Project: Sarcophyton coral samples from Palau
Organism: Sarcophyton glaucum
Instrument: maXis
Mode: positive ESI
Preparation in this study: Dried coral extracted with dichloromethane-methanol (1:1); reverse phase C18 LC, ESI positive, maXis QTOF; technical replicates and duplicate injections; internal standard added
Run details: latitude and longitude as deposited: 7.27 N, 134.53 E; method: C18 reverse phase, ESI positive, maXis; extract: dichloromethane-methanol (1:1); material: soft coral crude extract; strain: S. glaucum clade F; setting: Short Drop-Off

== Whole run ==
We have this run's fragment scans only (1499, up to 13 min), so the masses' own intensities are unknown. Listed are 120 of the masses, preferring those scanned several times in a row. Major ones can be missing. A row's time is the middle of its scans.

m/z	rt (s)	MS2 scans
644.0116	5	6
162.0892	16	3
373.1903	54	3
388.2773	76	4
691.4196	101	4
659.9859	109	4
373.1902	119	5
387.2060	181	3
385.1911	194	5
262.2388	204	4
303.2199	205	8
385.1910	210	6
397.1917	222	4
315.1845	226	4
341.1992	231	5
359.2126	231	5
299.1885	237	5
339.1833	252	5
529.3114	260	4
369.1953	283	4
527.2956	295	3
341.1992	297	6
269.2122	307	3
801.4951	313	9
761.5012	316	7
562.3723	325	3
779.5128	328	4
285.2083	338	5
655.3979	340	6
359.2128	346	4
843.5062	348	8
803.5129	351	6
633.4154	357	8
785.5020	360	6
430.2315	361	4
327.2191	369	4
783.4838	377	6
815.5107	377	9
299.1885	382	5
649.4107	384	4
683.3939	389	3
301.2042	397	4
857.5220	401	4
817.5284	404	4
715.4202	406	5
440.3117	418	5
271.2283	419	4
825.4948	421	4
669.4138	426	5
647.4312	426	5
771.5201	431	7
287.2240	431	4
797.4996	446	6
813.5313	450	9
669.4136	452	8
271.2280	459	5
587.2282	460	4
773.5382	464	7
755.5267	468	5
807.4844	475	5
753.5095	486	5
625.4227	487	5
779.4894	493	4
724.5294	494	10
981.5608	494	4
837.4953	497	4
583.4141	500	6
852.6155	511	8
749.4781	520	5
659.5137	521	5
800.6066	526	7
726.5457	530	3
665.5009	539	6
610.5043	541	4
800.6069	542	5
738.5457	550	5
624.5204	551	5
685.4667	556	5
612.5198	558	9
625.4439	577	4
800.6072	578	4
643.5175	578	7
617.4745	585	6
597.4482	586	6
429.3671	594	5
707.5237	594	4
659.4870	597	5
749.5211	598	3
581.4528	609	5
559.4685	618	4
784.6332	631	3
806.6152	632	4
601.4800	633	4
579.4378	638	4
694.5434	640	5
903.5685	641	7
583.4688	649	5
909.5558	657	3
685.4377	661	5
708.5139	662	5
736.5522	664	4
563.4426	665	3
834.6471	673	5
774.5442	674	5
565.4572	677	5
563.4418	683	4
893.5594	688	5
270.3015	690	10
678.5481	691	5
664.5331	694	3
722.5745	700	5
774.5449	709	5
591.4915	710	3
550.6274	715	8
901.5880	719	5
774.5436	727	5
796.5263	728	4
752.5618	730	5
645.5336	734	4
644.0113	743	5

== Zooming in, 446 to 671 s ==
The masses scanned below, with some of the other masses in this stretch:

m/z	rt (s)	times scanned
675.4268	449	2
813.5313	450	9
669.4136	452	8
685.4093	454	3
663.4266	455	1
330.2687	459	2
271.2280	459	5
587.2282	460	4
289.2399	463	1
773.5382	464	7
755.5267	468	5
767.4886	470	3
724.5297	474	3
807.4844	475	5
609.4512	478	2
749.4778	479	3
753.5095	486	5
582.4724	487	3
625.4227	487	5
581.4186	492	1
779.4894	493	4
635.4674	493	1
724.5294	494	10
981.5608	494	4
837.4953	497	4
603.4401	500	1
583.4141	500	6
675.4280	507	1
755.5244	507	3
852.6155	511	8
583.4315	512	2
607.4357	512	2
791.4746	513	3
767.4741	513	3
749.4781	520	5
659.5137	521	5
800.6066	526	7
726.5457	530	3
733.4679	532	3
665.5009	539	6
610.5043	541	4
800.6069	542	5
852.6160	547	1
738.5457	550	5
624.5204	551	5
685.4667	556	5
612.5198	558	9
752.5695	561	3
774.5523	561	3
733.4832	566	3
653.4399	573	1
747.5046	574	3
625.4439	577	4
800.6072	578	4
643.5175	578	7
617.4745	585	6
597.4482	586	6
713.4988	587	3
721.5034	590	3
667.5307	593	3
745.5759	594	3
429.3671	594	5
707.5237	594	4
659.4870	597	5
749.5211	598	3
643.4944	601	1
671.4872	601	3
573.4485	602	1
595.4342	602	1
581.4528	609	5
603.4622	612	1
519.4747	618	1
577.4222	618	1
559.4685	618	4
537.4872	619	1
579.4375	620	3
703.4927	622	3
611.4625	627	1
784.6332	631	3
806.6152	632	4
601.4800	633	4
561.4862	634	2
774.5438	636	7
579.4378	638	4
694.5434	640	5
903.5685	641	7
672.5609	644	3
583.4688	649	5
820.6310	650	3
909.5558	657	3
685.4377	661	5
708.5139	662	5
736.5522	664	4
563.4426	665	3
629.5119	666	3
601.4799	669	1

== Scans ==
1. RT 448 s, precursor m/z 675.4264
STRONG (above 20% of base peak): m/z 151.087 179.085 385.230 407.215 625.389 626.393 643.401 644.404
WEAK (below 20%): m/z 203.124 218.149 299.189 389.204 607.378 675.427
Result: By mass alone: 151.087 C8H11N2O+. No formula scored well. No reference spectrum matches.

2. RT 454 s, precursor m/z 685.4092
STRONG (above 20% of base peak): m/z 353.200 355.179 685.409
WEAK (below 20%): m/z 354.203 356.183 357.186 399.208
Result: Ion formula C41H58NaO7+; adduct and structure open. Another ion of the same compound would help confirm this.

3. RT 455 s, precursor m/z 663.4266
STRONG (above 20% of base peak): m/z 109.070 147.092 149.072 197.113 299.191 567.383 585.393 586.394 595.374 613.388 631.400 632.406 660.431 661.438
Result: Likely formula C41H58O7 ([M+H]+, ion C41H59O7+).

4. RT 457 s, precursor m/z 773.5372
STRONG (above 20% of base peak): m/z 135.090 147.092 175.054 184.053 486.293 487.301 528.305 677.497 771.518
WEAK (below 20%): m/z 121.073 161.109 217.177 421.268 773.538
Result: By mass alone: 147.092 C9H11N2+. No formula scored well. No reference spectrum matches.

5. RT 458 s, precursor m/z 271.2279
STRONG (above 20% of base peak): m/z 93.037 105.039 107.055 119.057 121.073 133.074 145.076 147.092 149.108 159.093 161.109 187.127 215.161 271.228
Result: No formula scored well. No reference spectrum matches.

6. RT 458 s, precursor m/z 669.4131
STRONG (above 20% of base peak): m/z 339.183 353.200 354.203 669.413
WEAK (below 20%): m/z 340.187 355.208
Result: Candidate ion formulas, none certain: C38H57N2O8+ 0.24. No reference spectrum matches.

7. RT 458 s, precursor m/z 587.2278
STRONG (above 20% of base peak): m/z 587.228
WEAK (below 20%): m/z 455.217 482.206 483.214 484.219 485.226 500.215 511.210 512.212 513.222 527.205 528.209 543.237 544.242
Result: Precursor loses CO2 to 543.237, C2H4O2 to 527.205. Candidate ion formulas, none certain: C26H39N2O11S+ 0.15. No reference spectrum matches.

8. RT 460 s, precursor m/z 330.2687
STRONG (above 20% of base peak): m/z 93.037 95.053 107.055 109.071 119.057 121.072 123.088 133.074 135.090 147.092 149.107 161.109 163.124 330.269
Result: No formula scored well. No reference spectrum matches.

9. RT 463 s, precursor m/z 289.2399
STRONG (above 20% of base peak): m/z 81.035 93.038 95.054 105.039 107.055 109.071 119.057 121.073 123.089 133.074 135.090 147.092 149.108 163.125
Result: By mass alone: 149.108 C9H13N2+, 147.092 C9H11N2+. No formula scored well. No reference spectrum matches.

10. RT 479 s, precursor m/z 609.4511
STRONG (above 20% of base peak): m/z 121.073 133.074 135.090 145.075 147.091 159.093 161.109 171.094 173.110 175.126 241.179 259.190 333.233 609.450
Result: By mass alone: 147.091 C9H11N2+. No formula scored well. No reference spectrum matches.

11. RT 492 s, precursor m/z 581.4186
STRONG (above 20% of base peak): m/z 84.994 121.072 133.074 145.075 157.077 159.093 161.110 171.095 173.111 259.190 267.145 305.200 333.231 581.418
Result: No formula scored well. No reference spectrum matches.

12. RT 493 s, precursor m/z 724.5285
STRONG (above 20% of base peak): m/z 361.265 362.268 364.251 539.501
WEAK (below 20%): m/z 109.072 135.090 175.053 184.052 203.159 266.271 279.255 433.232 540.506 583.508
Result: A weak lead: PE O-36:5, C41H74NO7P, [M+H]+. This scan alone may not settle the call. (p = 0.53).
Peak formulas, by exact mass: 583.508 = C39H67O3+

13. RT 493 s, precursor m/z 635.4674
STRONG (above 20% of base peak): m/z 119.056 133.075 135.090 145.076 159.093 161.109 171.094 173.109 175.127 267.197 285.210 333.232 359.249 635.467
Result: By mass alone: 145.076 C9H9N2+. No formula scored well. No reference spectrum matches.

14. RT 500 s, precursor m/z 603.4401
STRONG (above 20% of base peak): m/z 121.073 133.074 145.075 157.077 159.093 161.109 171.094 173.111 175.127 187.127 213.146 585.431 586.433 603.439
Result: No formula scored well. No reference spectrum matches.

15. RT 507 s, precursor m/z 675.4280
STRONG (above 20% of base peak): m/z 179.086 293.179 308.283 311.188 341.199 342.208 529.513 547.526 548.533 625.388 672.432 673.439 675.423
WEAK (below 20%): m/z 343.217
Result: No formula scored well. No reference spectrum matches.

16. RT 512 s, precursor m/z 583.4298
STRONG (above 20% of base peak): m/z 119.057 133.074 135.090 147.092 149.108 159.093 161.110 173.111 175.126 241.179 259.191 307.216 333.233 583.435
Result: By mass alone: 149.108 C9H13N2+, 147.092 C9H11N2+. No formula scored well. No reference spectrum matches.

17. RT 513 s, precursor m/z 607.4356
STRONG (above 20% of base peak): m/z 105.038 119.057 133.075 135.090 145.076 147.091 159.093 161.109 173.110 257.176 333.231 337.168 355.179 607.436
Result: By mass alone: 145.076 C9H9N2+. No formula scored well. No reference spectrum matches.

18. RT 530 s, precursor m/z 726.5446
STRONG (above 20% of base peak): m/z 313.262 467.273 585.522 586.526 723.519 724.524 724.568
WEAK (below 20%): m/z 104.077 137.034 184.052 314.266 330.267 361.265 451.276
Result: Ion formula C41H77NO7P+; adduct and structure open. This scan alone may not settle the call.

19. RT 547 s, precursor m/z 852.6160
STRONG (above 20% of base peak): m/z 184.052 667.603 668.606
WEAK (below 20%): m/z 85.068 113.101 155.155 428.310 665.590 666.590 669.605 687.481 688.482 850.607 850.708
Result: Tentative composition C48H87NO9P+. (p = 0.52).
Peak formulas, by exact mass: 667.603 = C45H79O3+; 669.605 = C41H81O6+

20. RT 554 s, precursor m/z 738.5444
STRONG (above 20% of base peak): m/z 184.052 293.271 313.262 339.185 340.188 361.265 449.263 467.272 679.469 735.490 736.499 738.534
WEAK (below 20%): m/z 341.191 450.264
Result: Precursor loses C3H9N to 679.469. No formula scored well. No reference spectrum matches.

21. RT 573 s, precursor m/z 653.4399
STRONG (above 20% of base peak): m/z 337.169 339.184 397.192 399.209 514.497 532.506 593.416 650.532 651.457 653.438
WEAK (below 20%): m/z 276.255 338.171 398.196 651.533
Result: Precursor loses C2H4O2 to 593.416. No formula scored well. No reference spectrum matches.

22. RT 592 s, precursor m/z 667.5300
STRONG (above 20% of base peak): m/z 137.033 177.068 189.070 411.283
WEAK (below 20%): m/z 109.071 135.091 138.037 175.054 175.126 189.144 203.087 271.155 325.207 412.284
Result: No formula scored well. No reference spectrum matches.

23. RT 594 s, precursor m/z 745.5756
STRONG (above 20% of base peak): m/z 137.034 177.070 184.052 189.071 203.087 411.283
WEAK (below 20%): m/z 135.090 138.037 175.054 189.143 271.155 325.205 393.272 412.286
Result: No formula scored well. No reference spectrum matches.

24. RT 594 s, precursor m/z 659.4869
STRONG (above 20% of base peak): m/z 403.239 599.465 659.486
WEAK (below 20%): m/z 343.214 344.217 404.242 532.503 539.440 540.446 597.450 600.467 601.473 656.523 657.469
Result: Tentative composition C38H68NaO7+.

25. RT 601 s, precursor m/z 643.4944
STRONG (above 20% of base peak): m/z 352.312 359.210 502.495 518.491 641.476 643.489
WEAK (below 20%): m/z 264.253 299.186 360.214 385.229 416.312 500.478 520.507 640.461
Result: Tentative composition C38H68NaO6+. This scan alone may not settle the call.

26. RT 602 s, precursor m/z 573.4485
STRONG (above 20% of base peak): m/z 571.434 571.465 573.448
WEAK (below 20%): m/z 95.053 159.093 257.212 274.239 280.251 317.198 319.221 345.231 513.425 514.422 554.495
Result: Precursor loses C2H4O2 to 513.425. No formula scored well. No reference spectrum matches.

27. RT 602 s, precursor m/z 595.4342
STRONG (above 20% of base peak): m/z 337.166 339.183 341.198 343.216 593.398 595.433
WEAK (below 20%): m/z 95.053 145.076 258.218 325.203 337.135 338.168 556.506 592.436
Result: By mass alone: 145.076 C9H9N2+. No formula scored well. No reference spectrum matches.

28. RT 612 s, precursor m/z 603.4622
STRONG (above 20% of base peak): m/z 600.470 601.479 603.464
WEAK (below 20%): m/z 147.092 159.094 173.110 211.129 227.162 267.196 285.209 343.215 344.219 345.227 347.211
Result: By mass alone: 147.092 C9H11N2+. No formula scored well. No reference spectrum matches.

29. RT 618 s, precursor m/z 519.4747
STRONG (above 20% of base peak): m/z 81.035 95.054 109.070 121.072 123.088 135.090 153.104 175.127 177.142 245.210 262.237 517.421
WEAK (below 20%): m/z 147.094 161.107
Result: By mass alone: 161.107 C10H13N2+. No formula scored well. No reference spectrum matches.

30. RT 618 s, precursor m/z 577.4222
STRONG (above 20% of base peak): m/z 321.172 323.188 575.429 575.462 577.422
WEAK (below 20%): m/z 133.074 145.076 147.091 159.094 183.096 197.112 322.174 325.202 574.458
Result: By mass alone: 147.091 C9H11N2+, 145.076 C9H9N2+. No formula scored well. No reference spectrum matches.

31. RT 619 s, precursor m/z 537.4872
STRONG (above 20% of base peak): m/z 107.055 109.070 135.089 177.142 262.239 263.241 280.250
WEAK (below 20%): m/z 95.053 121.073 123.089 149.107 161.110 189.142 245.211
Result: By mass alone: 149.107 C9H13N2+. No formula scored well. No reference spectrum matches.

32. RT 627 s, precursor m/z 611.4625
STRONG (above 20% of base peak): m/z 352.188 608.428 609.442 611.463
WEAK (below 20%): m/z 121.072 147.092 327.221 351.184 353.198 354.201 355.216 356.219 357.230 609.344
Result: No formula scored well. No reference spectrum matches.

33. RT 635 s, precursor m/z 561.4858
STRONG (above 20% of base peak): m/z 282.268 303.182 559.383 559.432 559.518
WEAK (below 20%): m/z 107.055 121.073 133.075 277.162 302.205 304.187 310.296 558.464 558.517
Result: No formula scored well. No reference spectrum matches.

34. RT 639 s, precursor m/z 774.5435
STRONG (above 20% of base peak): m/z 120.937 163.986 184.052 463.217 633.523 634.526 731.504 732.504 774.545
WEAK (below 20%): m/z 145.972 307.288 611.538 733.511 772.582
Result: Tentative composition C45H77NO7P+. This scan alone may not settle the call.

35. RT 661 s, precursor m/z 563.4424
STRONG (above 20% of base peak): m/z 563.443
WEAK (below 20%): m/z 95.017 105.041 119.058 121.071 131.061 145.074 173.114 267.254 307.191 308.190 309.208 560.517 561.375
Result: No formula scored well. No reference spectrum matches.

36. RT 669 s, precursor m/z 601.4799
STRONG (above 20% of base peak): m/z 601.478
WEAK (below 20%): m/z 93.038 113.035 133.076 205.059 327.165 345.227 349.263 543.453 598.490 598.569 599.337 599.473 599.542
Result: By mass alone: 133.076 C8H9N2+, 113.035 C4H5N2O2+. No formula scored well. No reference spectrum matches.

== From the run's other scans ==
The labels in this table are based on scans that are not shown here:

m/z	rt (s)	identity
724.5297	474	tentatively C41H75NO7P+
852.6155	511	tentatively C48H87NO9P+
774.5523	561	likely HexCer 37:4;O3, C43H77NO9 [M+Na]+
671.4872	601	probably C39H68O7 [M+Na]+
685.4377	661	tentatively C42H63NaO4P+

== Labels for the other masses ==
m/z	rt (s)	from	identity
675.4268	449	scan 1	unknown
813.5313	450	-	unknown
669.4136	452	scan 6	unknown
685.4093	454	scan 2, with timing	probably [M+Na]+ of the molecule that gives 663.4266 (C41H58O7)
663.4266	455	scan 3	probably C41H58O7 [M+H]+
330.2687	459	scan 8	unknown
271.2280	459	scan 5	unknown
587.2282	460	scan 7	unknown
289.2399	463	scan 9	unknown
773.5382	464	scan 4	unknown
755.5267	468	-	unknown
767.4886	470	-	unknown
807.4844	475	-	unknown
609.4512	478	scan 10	unknown
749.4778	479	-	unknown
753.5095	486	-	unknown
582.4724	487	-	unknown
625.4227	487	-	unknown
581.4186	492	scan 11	unknown
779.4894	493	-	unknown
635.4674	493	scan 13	unknown
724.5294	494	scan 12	tentatively PE O-36:5, C41H74NO7P [M+H]+
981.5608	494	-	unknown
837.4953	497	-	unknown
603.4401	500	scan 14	unknown
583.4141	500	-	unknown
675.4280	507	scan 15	unknown
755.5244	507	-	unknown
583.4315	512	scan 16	unknown
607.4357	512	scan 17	unknown
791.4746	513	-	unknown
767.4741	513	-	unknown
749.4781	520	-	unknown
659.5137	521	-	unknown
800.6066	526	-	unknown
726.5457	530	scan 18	probably C41H77NO7P+
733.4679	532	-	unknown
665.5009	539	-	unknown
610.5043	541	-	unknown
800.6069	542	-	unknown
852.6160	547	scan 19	tentatively C48H87NO9P+
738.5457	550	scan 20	unknown
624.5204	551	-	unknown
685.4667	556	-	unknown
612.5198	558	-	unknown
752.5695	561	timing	probably [M+H]+ of the molecule that gives 774.5523 (likely HexCer 37:4;O3)
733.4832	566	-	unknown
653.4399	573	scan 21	unknown
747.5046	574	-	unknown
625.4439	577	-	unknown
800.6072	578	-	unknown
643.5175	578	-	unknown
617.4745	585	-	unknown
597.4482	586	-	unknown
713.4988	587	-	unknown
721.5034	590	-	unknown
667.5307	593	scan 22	unknown
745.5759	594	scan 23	unknown
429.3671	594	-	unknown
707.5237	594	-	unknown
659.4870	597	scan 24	tentatively C38H68NaO7+
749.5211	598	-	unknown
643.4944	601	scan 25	tentatively C38H68NaO6+
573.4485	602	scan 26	unknown
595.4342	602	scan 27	unknown
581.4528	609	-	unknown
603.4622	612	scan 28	unknown
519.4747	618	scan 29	unknown
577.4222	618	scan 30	unknown
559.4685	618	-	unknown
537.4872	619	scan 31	unknown
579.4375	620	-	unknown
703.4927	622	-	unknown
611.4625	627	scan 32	unknown
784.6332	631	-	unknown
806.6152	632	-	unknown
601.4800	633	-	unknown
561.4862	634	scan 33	unknown
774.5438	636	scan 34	tentatively C45H77NO7P+
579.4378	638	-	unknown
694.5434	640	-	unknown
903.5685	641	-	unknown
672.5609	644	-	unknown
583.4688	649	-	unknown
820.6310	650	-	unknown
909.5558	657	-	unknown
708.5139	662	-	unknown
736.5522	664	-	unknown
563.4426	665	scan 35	unknown
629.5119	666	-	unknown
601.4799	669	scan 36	unknown

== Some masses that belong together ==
- At 455 s, 2 masses probably come from one molecule, C41H58O7: 663.4266 [M+H]+ and 685.4093 [M+Na]+.
- At 561 s, 2 masses probably come from one molecule, likely HexCer 37:4;O3 (C43H77NO9): 774.5523 [M+Na]+ and 752.5695 [M+H]+.